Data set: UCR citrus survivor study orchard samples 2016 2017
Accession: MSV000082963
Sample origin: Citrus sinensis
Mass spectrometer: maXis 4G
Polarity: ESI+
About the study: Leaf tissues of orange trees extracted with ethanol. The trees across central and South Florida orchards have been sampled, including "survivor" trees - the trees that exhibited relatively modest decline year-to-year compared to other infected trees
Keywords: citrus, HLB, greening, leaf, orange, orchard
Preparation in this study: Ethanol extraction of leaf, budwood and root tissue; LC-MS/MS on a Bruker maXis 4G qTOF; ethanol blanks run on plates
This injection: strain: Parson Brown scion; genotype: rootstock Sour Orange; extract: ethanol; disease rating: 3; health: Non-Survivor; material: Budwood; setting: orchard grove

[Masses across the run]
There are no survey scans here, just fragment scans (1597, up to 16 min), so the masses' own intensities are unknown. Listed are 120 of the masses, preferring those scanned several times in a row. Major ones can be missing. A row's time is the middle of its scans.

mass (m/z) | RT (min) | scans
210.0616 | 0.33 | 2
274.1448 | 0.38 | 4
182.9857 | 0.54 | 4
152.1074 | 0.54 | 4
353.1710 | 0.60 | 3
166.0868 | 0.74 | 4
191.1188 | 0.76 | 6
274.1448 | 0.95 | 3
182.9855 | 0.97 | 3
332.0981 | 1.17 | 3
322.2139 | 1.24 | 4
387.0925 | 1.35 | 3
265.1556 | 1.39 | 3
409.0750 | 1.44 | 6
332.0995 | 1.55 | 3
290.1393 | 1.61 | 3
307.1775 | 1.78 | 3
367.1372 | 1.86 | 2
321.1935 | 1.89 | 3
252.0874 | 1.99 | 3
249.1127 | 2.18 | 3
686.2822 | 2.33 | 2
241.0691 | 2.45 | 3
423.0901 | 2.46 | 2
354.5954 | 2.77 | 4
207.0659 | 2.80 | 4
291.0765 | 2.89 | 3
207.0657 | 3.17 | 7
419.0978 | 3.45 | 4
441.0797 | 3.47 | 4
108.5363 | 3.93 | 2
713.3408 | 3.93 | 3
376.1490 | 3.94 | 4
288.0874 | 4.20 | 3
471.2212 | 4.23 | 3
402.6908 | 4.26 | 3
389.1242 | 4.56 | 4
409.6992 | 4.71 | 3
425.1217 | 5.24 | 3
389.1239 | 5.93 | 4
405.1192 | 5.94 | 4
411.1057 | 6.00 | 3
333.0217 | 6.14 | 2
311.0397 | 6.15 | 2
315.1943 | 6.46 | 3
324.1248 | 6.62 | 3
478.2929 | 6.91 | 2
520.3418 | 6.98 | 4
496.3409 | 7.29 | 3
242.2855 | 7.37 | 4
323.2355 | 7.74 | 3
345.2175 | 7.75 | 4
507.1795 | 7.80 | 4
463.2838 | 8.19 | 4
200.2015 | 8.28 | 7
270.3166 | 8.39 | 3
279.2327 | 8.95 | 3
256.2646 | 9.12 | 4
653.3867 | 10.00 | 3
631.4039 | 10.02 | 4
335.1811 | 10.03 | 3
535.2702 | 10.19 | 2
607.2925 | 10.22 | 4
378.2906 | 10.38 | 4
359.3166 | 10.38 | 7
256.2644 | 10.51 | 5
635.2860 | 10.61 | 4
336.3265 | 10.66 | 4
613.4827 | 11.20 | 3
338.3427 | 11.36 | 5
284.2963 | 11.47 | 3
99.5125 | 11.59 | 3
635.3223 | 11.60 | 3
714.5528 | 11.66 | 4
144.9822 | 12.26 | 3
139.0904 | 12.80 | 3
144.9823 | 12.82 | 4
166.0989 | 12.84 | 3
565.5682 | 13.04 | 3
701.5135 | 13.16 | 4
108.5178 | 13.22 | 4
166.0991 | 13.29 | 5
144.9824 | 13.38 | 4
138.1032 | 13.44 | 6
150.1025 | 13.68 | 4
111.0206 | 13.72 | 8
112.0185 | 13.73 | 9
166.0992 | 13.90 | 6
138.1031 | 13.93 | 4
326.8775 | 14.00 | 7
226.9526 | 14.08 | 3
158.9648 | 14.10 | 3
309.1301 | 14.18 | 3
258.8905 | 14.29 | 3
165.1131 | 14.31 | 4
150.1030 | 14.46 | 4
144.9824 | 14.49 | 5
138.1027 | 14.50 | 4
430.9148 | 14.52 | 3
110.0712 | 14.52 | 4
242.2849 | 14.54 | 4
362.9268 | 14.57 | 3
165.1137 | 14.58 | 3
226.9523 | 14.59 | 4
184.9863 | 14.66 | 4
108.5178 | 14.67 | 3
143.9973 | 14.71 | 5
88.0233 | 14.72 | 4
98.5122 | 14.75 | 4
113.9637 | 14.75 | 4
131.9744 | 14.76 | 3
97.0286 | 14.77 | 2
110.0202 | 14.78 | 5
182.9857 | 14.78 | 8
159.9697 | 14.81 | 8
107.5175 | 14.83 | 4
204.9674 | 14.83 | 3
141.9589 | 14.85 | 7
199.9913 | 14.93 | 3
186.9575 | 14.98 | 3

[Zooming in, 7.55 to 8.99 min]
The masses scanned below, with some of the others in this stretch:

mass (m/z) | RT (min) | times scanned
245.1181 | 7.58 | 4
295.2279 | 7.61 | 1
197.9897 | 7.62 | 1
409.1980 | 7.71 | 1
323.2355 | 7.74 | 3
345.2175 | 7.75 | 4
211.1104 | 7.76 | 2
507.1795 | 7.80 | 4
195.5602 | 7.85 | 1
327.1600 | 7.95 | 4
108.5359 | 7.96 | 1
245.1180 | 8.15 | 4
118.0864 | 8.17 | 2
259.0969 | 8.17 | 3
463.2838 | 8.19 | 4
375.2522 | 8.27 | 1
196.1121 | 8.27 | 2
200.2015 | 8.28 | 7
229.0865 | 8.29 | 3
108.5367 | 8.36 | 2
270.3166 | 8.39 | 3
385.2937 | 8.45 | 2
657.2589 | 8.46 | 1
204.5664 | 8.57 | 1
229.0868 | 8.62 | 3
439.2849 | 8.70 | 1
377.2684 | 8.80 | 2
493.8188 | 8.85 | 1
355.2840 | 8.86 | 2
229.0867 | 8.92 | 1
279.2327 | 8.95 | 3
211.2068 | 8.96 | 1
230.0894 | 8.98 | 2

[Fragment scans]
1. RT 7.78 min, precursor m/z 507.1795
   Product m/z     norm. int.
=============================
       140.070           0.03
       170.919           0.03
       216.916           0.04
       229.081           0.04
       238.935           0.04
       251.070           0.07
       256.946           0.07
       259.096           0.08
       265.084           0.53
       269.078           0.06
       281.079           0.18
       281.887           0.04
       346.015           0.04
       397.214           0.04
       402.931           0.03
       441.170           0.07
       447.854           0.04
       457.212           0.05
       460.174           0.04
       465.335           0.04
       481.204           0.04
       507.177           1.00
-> Best ion formula, uncertain: C30H28NaO6+. A better scan would help confirm this. Confidence 0.84.
Peaks:
  507.177 = precursor
  259.096 = C15H15O4+
  251.070 = C16H11O3+
  229.081 = C12H14NaO3+

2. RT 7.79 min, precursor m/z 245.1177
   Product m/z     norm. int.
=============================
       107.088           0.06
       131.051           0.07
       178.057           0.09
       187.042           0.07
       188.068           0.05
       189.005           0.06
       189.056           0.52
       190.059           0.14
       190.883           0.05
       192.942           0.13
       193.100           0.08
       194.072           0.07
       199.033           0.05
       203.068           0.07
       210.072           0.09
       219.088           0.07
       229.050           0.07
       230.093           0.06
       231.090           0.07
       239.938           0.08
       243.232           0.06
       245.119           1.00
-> C15H17O3+; most likely C15H16O3 as [M+H]+. No structure assigned.

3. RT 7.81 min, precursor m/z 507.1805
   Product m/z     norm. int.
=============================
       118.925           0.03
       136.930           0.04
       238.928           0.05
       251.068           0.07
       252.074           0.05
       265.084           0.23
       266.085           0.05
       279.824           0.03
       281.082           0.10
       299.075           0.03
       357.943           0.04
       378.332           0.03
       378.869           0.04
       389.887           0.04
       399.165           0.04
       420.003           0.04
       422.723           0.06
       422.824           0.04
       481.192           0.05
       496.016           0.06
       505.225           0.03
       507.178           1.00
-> Best ion formula, uncertain: C30H28NaO6+. A better scan would help confirm this.

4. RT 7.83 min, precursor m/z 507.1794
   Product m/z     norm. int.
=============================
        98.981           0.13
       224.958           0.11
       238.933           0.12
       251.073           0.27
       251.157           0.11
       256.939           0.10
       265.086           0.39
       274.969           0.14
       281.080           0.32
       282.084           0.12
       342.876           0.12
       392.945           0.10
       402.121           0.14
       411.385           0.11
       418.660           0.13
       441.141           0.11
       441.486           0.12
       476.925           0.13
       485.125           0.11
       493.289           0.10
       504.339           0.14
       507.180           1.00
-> Best ion formula, uncertain: C30H28NaO6+. A better scan would help confirm this. Some main peaks are unassigned, so the spectrum may be mixed.

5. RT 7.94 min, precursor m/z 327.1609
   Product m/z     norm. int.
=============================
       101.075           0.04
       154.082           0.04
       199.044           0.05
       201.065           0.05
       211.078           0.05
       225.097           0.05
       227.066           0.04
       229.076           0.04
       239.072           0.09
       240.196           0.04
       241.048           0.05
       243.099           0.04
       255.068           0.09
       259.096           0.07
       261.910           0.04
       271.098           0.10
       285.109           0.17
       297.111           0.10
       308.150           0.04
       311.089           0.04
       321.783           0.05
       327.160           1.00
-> Ion formula C20H23O4+; adduct and structure open. A better scan would help confirm this.

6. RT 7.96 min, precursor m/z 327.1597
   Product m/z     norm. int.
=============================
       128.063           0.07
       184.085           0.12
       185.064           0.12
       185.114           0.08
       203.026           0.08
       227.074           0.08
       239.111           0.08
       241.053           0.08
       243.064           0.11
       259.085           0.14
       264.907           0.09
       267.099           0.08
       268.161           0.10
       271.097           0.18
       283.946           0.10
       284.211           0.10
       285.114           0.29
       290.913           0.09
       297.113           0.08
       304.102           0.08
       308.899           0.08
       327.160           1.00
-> Best ion formula, uncertain: C20H23O4+.

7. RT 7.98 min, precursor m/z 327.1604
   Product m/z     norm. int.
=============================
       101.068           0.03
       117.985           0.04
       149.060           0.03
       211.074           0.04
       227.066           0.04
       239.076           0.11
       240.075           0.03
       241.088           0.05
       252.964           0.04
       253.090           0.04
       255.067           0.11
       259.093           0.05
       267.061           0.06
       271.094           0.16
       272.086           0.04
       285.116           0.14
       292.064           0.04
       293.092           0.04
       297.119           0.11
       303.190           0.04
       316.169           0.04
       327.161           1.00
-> Ion formula C20H23O4+; adduct and structure open. A better scan would help confirm this.

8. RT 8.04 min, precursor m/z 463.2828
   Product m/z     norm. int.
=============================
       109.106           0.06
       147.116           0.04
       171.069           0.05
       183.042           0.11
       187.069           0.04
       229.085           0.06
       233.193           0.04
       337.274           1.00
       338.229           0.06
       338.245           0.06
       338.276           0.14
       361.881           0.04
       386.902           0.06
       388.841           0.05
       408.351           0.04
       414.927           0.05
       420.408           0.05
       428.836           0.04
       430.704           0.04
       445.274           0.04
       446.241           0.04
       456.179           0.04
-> [M+H]+ of C23H43O7P; probably CCCCCC=CCC=CCCCCCCCC(=O)OCC(O)COP(=O)(O)OCC or a near isomer. Confidence 0.72.
Peaks:
  445.274 = C23H42O6P+ (loss of H2O)
  337.274 = C21H37O3+
  147.116 = C11H15+

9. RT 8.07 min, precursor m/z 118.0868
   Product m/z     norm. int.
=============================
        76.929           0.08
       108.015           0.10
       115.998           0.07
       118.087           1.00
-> Best ion formula, uncertain: C5H12NO2+. A better scan would help confirm this.

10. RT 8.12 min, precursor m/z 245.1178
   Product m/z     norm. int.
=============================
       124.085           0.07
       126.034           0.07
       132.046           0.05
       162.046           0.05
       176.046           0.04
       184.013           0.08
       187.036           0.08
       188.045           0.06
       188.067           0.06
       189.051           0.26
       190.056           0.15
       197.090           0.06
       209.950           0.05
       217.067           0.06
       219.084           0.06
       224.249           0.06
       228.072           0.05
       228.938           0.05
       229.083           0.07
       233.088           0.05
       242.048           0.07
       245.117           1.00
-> Ion formula C15H17O3+; adduct and structure open. A better scan would help confirm this.

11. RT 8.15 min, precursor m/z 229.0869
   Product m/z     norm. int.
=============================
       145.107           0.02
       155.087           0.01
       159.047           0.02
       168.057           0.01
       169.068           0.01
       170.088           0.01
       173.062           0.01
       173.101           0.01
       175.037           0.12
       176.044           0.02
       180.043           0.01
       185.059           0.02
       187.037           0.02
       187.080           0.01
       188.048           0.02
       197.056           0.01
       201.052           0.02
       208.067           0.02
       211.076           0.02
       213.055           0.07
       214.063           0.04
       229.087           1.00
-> Ion formula C14H13O3+; adduct and structure open. A better scan would help confirm this. Confidence 0.98.
Peaks:
  229.087 = precursor
  213.055 = C13H9O3+ (loss of CH4)
  211.076 = C14H11O2+ (loss of H2O)
  185.059 = C12H9O2+ (loss of C2H4O)
  175.037 = C10H7O3+ (loss of C4H6)
Candidates, with the chance of each:
  Marmesin, CC(C)(O)C1Cc2cc3ccc(=O)oc3cc2O1 as [M+H-H2O]+: 0.21
  2-prop-1-en-2-yl-2,3-dihydrofuro[2,3-g]chromen-6-one, C=C(C)C1Cc2cc3oc(=O)ccc3cc2O1 as [M+H]+: 0.10
  angenomalin, C=C(C)C1Cc2c(ccc3ccc(=O)oc23)O1 as [M+H]+: 0.04
  other: 0.65

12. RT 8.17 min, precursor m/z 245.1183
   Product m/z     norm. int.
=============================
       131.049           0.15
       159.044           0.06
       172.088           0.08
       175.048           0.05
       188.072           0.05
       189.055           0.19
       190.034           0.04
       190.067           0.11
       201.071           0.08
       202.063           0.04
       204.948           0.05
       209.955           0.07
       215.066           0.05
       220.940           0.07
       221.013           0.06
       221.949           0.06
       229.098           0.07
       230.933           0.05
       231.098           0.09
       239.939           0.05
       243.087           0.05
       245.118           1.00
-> C15H17O3+; most likely C15H16O3 as [M+H]+. No structure assigned.

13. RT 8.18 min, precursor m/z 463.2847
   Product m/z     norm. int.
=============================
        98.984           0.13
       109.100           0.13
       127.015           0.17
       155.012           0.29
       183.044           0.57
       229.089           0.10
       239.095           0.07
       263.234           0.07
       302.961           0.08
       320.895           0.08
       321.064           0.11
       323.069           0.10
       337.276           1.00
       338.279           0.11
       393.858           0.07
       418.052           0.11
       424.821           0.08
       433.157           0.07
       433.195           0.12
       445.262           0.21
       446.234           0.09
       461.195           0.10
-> [M+H]+ of C23H43O7P; a weak lead is CCCCCC=CCC=CCCCCCCCC(=O)OCC(O)COP(=O)(O)OCC or something close to it. A better scan would help confirm this. Confidence 0.68.
Peaks:
  337.276 = C21H37O3+
  183.044 = C12H7O2+
  127.015 = C2H8O4P+
  109.100 = C8H13+
  98.984 = H4O4P+

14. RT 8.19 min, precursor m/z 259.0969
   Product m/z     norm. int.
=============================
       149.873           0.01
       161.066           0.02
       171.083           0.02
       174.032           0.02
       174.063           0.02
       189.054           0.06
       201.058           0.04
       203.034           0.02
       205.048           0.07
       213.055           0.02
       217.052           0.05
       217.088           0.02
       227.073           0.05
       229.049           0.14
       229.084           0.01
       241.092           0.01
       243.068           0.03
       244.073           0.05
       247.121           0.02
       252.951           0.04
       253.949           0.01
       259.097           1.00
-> Ion formula C15H15O4+; adduct and structure open. A better scan would help confirm this. Confidence 0.95.
Peaks:
  259.097 = precursor
  229.084 = C14H13O3+ (loss of CH2O)
  229.049 = C13H9O4+ (loss of C2H6)
  213.055 = C13H9O3+ (loss of C2H6O)
  205.048 = C11H9O4+ (loss of C4H6)
  203.034 = C11H7O4+ (loss of C4H8)
  189.054 = C11H9O3+ (loss of C4H6O)

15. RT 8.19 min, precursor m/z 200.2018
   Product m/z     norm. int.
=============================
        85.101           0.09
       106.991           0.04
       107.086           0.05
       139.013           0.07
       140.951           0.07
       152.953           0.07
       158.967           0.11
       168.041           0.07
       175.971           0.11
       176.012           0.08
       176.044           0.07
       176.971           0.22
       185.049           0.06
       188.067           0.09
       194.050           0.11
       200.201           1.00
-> Best ion formula, uncertain: C12H26NO+. A better scan would help confirm this.

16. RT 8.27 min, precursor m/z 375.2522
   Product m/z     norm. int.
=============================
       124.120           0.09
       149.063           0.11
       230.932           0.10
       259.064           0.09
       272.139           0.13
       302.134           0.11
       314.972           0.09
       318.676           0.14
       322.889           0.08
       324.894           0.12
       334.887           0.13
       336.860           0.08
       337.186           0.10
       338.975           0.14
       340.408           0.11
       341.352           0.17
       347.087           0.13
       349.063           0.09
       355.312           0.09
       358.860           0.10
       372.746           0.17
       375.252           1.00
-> Best ion formula, uncertain: C21H36NaO4+. This ion alone may not settle the call. Some main peaks are unassigned, so the spectrum may be mixed.

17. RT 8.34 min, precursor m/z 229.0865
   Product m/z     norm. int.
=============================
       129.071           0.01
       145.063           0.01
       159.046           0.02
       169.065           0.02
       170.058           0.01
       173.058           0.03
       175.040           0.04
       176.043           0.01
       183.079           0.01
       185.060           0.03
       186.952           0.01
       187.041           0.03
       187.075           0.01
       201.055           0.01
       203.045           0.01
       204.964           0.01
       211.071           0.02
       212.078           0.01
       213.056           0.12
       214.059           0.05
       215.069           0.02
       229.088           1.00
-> Ion formula C14H13O3+; adduct and structure open. Confidence 0.99.
Peaks:
  229.088 = precursor
  215.069 = C13H11O3+ (loss of CH2)
  213.056 = C13H9O3+ (loss of CH4)
  201.055 = C12H9O3+ (loss of C2H4)
  187.075 = C12H11O2+ (loss of C2H2O)
  185.060 = C12H9O2+ (loss of C2H4O)
  183.079 = C13H11O+ (loss of CH2O2)
  175.040 = C10H7O3+ (loss of C4H6)
  173.058 = C11H9O2+ (loss of C3H4O)
  169.065 = C12H9O+ (loss of C2H4O2)
Candidates for C14H12O3 [M+H]+, with the chance of each:
  Seselin, CC1(C)C=Cc2c(ccc3ccc(=O)oc23)O1: 0.24
  5-methoxy-2-methyl-8H-cyclopenta[g]chromen-4-one, COc1c2c(cc3oc(C)cc(=O)c13)CC=C2: 0.06
  Xanthyletin, CC1(C)C=Cc2cc3ccc(=O)oc3cc2O1: 0.05
  other: 0.65

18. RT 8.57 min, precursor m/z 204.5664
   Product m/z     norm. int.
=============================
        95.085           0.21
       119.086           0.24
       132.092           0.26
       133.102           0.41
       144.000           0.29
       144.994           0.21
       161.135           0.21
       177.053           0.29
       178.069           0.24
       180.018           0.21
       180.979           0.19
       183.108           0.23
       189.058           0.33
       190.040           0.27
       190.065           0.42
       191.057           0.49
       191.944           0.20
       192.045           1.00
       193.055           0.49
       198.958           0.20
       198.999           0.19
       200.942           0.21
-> Formula: undetermined. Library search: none.

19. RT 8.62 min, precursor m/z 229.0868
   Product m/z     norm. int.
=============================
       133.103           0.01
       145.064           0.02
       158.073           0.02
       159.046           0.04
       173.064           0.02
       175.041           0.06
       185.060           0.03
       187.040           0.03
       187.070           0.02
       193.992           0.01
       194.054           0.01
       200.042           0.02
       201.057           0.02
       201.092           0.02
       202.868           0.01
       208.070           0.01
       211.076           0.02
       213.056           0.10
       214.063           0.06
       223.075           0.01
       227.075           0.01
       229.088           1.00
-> Ion formula C14H13O3+; adduct and structure open. Confidence 0.97.
Peaks:
  229.088 = precursor
  213.056 = C13H9O3+ (loss of CH4)
  211.076 = C14H11O2+ (loss of H2O)
  201.092 = C13H13O2+ (loss of CO)
  187.040 = C11H7O3+ (loss of C3H6)
  185.060 = C12H9O2+ (loss of C2H4O)
  145.064 = C10H9O+ (loss of C4H4O2)
Candidates for C14H12O3 [M+H]+, with the chance of each:
  Seselin, CC1(C)C=Cc2c(ccc3ccc(=O)oc23)O1: 0.20
  other: 0.80

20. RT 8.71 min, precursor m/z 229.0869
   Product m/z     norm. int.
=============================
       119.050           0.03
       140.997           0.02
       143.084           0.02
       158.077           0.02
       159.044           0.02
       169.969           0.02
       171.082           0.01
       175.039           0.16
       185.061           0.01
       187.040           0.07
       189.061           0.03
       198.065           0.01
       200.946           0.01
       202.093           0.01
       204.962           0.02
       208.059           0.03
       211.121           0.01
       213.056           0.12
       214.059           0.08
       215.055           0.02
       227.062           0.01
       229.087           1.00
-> Ion formula C14H13O3+; adduct and structure open. Confidence 0.92.
Peaks:
  229.087 = precursor
  213.056 = C13H9O3+ (loss of CH4)
  187.040 = C11H7O3+ (loss of C3H6)
  175.039 = C10H7O3+ (loss of C4H6)
  159.044 = C10H7O2+ (loss of C4H6O)
  143.084 = C11H11+ (loss of C3H2O3)
  119.050 = C8H7O+
Candidates, with the chance of each:
  Marmesin, CC(C)(O)C1Cc2cc3ccc(=O)oc3cc2O1 as [M+H-H2O]+: 0.10
  Seselin, CC1(C)C=Cc2c(ccc3ccc(=O)oc23)O1 as [M+H]+: 0.07
  angenomalin, C=C(C)C1Cc2c(ccc3ccc(=O)oc23)O1 as [M+H]+: 0.06
  other: 0.77

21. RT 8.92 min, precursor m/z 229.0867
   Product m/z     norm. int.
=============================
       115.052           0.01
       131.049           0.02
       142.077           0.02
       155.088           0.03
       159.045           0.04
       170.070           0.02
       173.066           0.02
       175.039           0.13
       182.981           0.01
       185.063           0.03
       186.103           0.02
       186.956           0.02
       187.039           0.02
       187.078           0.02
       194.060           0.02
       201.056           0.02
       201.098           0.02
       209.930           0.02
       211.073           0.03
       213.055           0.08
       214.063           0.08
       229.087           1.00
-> Ion formula C14H13O3+; adduct and structure open. Confidence 0.97.
Peaks:
  229.087 = precursor
  213.055 = C13H9O3+ (loss of CH4)
  211.073 = C14H11O2+ (loss of H2O)
  187.039 = C11H7O3+ (loss of C3H6)
  175.039 = C10H7O3+ (loss of C4H6)
  159.045 = C10H7O2+ (loss of C4H6O)
  131.049 = C9H7O+ (loss of C5H6O2)
Candidates, with the chance of each:
  Seselin, CC1(C)C=Cc2c(ccc3ccc(=O)oc23)O1 as [M+H]+: 0.24
  Marmesin, CC(C)(O)C1Cc2cc3ccc(=O)oc3cc2O1 as [M+H-H2O]+: 0.08
  other: 0.68

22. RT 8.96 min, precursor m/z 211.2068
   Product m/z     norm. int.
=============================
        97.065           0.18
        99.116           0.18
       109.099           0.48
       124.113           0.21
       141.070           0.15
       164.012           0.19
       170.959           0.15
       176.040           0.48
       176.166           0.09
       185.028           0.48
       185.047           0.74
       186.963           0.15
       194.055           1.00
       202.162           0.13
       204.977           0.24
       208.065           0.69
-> Fragments with one fitting formula: 99.116 C7H15+. Formula: undetermined. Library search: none.

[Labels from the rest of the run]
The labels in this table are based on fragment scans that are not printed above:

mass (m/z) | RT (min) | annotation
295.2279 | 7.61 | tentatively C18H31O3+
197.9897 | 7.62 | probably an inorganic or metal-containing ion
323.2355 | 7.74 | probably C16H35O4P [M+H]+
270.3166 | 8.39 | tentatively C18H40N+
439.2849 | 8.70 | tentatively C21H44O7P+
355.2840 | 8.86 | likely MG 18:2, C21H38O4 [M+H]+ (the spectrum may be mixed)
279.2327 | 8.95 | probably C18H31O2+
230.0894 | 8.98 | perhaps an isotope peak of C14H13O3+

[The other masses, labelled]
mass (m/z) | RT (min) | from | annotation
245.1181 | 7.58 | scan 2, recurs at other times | probably C15H16O3 [M+H]+ (perhaps background, or a peak's tail)
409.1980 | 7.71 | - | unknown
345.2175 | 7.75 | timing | probably [M+Na]+ of the molecule that gives 323.2355 (C16H35O4P)
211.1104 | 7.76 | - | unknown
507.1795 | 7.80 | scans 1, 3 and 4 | tentatively C30H28NaO6+
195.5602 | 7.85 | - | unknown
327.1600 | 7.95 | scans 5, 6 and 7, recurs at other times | probably C20H23O4+ (perhaps background, or a peak's tail)
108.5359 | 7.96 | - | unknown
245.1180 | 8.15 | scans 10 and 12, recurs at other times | probably C15H16O3 [M+H]+ (perhaps background, or a peak's tail)
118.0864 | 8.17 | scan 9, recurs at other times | tentatively C5H12NO2+ (perhaps background, or a peak's tail)
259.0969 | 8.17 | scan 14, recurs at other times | probably C15H15O4+ (perhaps background, or a peak's tail)
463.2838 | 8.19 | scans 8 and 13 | likely CCCCCC=CCC=CCCCCCCCC(=O)OCC(O)COP(=O)(O)OCC or an isomer, C23H43O7P [M+H]+
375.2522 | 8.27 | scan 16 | tentatively C21H36NaO4+ (the spectrum may be mixed)
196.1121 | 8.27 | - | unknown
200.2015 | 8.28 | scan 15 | tentatively C12H26NO+
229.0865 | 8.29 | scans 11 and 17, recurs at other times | probably C14H13O3+ (perhaps background, or a peak's tail)
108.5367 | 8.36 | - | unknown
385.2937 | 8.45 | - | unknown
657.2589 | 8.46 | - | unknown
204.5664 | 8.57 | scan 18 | unknown
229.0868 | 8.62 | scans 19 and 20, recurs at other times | C14H13O3+ (perhaps background, or a peak's tail)
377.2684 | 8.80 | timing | probably [M+Na]+ of the molecule that gives 355.2840 (likely MG 18:2)
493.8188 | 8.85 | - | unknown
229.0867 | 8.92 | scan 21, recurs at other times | C14H13O3+ (perhaps background, or a peak's tail)
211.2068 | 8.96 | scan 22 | unknown

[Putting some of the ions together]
- At 7.74 min, 2 masses probably come from one molecule, C16H35O4P: 323.2355 [M+H]+ and 345.2175 [M+Na]+.
- At 8.86 min, 2 masses probably come from one molecule, likely MG 18:2 (C21H38O4): 355.2840 [M+H]+ and 377.2684 [M+Na]+.